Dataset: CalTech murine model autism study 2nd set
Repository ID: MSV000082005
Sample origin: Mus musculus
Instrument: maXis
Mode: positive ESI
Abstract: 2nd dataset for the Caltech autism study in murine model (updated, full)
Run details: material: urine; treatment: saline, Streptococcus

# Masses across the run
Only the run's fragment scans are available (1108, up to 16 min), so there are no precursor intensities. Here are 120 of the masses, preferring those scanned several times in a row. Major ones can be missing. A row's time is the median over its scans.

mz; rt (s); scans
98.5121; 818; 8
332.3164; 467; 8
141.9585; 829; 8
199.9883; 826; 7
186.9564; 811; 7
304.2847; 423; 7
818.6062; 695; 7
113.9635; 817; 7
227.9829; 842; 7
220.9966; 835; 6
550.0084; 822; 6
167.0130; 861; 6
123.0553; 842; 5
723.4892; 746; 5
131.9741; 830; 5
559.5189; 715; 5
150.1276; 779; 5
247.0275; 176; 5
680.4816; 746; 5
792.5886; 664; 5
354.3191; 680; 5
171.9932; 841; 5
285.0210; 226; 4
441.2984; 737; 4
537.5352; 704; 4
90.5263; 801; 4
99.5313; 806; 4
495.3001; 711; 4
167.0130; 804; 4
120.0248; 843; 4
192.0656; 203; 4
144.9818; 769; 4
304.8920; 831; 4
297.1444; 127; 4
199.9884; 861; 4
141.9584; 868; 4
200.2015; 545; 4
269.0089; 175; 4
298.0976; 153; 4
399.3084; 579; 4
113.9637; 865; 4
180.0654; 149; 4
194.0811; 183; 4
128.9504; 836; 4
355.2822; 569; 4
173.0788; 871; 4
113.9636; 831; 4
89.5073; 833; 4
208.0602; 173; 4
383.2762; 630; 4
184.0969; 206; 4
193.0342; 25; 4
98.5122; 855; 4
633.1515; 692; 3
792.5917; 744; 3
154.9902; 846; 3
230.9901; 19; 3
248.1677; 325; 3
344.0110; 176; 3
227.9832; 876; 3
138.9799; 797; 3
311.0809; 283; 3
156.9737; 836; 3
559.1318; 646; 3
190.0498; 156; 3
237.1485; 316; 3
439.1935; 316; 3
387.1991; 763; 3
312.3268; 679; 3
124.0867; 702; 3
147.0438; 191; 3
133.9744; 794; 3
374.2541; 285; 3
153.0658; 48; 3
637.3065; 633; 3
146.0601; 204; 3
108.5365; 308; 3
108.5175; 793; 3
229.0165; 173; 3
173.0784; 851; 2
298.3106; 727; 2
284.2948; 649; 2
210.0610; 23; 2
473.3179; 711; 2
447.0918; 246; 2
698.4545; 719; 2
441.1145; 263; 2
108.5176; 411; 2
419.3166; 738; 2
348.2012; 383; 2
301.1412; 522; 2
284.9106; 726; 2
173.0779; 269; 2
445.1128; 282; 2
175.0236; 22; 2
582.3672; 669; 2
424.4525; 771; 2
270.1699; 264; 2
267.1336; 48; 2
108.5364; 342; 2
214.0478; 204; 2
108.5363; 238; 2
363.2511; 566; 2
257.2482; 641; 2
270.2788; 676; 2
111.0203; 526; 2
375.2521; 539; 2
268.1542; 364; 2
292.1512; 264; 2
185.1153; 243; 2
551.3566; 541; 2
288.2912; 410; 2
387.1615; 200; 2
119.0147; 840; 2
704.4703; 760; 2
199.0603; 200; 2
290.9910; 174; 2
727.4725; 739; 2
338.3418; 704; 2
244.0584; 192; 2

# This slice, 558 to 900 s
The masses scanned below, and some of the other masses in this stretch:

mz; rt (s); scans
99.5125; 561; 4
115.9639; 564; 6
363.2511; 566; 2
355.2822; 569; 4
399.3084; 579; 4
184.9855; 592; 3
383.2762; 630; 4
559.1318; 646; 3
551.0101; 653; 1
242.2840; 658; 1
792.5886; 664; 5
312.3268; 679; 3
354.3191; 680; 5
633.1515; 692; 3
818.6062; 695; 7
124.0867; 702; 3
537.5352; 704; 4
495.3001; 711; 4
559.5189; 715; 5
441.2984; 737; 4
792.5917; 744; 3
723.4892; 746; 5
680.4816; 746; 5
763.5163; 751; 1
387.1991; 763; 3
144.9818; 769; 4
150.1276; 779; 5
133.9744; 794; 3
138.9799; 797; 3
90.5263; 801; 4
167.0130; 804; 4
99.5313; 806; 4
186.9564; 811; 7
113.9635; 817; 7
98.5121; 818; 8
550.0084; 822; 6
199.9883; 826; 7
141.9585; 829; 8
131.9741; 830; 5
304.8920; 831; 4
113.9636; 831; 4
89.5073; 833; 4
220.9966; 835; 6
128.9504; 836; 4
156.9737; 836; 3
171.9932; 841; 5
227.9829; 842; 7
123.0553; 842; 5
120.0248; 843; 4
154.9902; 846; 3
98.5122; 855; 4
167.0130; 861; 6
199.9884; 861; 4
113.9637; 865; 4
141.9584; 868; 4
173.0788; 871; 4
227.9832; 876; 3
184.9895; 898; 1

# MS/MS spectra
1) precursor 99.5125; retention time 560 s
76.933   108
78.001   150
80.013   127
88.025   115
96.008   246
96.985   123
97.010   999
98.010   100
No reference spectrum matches. No formula scored well.

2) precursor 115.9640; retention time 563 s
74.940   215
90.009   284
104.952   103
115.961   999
Reads as inorganic or metal-containing ion. A better scan would help confirm this. (p = 0.71)

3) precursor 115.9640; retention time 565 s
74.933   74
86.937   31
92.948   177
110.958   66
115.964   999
Reads as inorganic or metal-containing ion. A better scan would help confirm this. (p = 0.68)

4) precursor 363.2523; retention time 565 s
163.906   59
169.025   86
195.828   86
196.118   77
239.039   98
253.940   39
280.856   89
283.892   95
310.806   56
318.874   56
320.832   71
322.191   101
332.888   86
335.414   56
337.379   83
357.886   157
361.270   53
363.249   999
Tentative composition C20H36NaO4+. Another ion of the same compound would help confirm this.

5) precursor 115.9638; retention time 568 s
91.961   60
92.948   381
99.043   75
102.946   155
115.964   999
Reads as inorganic or metal-containing ion. A better scan would help confirm this. (p = 0.78)

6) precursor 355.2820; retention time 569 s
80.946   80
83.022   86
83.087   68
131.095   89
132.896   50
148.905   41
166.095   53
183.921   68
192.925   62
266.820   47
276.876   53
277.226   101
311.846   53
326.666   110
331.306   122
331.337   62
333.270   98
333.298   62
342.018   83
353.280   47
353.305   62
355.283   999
Tentative composition C21H39O4+. A better scan would help confirm this.

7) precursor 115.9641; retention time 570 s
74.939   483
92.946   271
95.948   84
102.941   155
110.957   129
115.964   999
Reads as inorganic or metal-containing ion. (p = 0.80)

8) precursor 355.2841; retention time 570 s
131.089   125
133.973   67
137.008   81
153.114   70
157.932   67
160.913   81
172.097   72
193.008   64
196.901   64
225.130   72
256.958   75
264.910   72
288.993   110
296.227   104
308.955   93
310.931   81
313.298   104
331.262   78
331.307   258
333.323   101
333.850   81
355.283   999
Ion formula C21H39O4+; adduct and structure open. A better scan would help confirm this.

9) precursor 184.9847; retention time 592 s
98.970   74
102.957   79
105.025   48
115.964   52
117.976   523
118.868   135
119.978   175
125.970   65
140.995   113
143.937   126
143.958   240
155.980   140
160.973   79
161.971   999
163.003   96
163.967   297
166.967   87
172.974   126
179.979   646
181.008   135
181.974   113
Reads as inorganic or metal-containing ion. (p = 0.80)

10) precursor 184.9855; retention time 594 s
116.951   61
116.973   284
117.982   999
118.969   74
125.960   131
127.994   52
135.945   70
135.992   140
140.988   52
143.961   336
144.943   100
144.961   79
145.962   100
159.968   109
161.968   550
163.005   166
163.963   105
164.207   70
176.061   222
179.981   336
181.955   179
Reads as inorganic or metal-containing ion. (p = 0.80)

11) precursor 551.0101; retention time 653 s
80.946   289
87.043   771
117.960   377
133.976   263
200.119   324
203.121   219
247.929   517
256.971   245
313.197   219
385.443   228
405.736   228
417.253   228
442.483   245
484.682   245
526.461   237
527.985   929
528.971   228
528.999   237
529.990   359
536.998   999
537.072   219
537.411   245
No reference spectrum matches. No formula scored well.

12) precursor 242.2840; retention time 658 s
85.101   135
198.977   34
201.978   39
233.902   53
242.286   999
Ion formula C16H36N+; adduct and structure open. (p = 1.00).
Annotated peaks: 85.101 = C6H13+; 242.286 = C16H36N+ precursor

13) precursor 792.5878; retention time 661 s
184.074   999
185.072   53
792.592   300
Level 3: PC O-38:6 | C46H82NO7P | [M+H]+.
Annotated peaks: 184.074 = C5H15NO4P+; 792.592 = C46H83NO7P+ precursor

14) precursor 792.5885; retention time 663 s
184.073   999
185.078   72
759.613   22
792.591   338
ether phosphatidylcholine; PC O-38:6; C46H82NO7P; [M+H]+.
Annotated peaks: 184.073 = C5H15NO4P+; 792.591 = C46H83NO7P+ precursor

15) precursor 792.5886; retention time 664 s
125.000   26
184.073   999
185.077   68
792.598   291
[M+H]+ of PC O-38:6, C46H82NO7P (rule-based lipid annotation).
Annotated peaks: 184.073 = C5H15NO4P+; 792.598 = C46H83NO7P+ precursor

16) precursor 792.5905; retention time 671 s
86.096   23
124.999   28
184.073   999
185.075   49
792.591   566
Lipid: PC O-38:6 (C46H82NO7P, [M+H]+).
Annotated peaks: 184.073 = C5H15NO4P+; 792.591 = C46H83NO7P+ precursor

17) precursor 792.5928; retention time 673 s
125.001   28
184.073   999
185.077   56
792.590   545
ether phosphatidylcholine; PC O-38:6; C46H82NO7P; [M+H]+. Only the total of carbons and double bonds is known.
Annotated peaks: 184.073 = C5H15NO4P+; 792.590 = C46H83NO7P+ precursor

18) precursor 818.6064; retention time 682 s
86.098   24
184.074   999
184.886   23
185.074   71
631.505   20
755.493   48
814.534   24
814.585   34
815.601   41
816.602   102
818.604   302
Lipid: PC O-40:7 (C48H84NO7P, [M+H]+).
Annotated peaks: 184.074 = C5H15NO4P+

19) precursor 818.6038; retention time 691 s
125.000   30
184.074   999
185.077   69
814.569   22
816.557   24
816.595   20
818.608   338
Lipid: PC O-40:7 (C48H84NO7P, [M+H]+).
Annotated peaks: 184.074 = C5H15NO4P+; 818.608 = C48H85NO7P+ precursor

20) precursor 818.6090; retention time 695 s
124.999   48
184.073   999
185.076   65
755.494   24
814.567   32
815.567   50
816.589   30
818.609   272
ether phosphatidylcholine; PC O-40:7; C48H84NO7P; [M+H]+.
Annotated peaks: 124.999 = C2H6O4P+; 184.073 = C5H15NO4P+; 818.609 = C48H85NO7P+ precursor

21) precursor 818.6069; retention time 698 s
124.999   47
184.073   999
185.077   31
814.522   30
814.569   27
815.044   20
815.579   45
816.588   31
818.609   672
[M+H]+ of PC O-40:7, C48H84NO7P (rule-based lipid annotation).
Annotated peaks: 124.999 = C2H6O4P+; 184.073 = C5H15NO4P+; 818.609 = C48H85NO7P+ precursor

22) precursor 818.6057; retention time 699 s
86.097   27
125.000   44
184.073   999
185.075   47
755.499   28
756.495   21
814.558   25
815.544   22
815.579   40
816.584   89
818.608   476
[M+H]+ of PC O-40:7, C48H84NO7P (rule-based lipid annotation).
Annotated peaks: 125.000 = C2H6O4P+; 184.073 = C5H15NO4P+; 818.608 = C48H85NO7P+ precursor

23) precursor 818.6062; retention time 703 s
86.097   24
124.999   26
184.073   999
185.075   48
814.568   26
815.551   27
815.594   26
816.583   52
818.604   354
Level 3: PC O-40:7 | C48H84NO7P | [M+H]+.
Annotated peaks: 184.073 = C5H15NO4P+; 818.604 = C48H85NO7P+ precursor

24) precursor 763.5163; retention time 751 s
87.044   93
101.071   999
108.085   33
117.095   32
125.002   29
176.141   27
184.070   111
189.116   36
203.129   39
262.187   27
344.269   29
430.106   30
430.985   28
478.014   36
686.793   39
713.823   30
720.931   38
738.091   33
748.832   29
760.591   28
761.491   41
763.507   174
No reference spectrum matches. No formula scored well.

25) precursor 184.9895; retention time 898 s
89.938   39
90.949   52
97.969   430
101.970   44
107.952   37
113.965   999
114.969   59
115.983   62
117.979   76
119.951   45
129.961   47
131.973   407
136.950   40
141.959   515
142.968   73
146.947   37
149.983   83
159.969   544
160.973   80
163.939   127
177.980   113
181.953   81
Reads as inorganic or metal-containing ion. (p = 0.80)

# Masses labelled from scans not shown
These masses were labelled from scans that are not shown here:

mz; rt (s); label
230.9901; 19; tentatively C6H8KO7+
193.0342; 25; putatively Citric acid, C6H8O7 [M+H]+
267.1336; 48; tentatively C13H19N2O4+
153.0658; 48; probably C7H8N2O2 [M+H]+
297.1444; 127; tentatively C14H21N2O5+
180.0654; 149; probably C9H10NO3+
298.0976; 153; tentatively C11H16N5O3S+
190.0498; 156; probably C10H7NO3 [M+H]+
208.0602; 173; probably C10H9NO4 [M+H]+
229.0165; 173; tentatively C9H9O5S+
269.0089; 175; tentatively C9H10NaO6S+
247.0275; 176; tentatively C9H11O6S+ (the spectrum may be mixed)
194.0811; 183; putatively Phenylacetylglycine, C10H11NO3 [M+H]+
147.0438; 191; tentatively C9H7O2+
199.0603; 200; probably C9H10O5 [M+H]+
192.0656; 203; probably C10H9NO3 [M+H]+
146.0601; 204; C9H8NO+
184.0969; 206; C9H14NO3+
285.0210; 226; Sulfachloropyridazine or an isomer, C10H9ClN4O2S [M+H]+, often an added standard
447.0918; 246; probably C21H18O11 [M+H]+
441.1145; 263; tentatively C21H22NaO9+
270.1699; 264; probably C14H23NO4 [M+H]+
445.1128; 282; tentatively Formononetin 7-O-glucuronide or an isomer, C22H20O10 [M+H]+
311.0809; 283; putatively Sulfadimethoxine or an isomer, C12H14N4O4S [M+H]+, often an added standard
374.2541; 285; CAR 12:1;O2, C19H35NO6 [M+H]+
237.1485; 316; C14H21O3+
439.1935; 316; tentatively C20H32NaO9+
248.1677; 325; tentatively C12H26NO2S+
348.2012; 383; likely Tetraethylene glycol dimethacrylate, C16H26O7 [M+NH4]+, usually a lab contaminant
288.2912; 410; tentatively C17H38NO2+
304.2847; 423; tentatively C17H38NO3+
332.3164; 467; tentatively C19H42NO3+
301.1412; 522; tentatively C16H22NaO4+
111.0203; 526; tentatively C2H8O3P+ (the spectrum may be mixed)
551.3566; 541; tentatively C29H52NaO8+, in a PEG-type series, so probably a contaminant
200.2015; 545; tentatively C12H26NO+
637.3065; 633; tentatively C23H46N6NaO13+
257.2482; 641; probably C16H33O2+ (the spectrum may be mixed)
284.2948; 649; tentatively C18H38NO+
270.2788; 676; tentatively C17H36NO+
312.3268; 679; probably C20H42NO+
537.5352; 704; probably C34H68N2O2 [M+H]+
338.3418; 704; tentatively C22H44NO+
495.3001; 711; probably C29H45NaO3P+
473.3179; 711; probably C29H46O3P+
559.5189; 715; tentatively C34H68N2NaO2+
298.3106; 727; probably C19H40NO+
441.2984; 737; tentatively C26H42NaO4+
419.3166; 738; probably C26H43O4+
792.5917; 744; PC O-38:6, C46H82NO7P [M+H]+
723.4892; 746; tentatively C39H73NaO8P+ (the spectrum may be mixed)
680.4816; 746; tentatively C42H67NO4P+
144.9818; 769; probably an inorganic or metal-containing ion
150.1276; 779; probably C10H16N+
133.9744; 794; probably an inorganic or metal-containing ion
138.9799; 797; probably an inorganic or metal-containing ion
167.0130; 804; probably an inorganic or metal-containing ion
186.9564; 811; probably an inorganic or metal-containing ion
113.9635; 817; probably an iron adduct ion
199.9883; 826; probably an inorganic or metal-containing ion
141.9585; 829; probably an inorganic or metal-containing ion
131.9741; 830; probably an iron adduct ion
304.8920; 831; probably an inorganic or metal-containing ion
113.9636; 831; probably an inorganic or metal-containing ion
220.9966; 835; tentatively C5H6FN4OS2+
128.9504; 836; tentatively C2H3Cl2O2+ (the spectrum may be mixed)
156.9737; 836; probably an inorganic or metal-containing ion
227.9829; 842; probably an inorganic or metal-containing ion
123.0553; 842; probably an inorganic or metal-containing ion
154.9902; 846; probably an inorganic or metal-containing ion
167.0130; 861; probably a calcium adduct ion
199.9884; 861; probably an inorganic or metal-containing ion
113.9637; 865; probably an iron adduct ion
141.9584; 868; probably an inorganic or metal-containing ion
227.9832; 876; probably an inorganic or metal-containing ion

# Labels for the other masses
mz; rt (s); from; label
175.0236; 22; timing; probably [M+H-H2O]+ of the molecule that gives 193.0342 (putatively Citric acid)
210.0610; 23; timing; probably [M+NH4]+ of the molecule that gives 193.0342 (putatively Citric acid)
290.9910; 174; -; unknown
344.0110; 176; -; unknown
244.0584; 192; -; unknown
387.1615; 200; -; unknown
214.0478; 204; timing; probably [M+Na]+ of the molecule that gives 192.0656 (C10H9NO3)
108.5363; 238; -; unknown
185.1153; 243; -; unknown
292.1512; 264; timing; probably [M+Na]+ of the molecule that gives 270.1699 (C14H23NO4)
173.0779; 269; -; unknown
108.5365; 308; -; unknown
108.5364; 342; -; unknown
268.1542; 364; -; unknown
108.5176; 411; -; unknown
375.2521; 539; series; probably an ethoxylated polymer, one of a series with steps of C2H4O
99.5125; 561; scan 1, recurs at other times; unknown (perhaps background, or a peak's tail)
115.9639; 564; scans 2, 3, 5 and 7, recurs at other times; probably an inorganic or metal-containing ion (perhaps background, or a peak's tail)
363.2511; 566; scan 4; tentatively C20H36NaO4+
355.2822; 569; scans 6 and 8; tentatively C21H39O4+
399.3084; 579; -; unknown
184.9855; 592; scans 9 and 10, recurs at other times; probably an inorganic or metal-containing ion (perhaps background, or a peak's tail)
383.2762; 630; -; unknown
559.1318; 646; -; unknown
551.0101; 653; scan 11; unknown
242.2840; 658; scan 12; C16H36N+
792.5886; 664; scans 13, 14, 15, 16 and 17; PC O-38:6, C46H82NO7P [M+H]+
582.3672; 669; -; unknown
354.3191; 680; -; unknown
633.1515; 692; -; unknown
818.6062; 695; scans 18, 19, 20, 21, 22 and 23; PC O-40:7, C48H84NO7P [M+H]+
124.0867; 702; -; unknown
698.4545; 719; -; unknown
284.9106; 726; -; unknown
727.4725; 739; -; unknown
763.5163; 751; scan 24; unknown
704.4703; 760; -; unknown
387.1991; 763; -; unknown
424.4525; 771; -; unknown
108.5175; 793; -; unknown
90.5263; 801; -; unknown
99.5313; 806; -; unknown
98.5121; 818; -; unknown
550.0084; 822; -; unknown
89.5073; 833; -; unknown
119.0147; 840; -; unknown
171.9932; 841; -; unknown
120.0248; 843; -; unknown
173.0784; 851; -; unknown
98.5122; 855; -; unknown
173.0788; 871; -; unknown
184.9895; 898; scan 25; probably an inorganic or metal-containing ion

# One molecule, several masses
- At 25 s, 3 masses probably come from one molecule, putatively Citric acid (C6H8O7): 193.0342 [M+H]+, 210.0610 [M+NH4]+ and 175.0236 [M+H-H2O]+.
- At 203 s, 2 masses probably come from one molecule, C10H9NO3: 192.0656 [M+H]+ and 214.0478 [M+Na]+.
- At 264 s, 2 masses probably come from one molecule, C14H23NO4: 270.1699 [M+H]+ and 292.1512 [M+Na]+.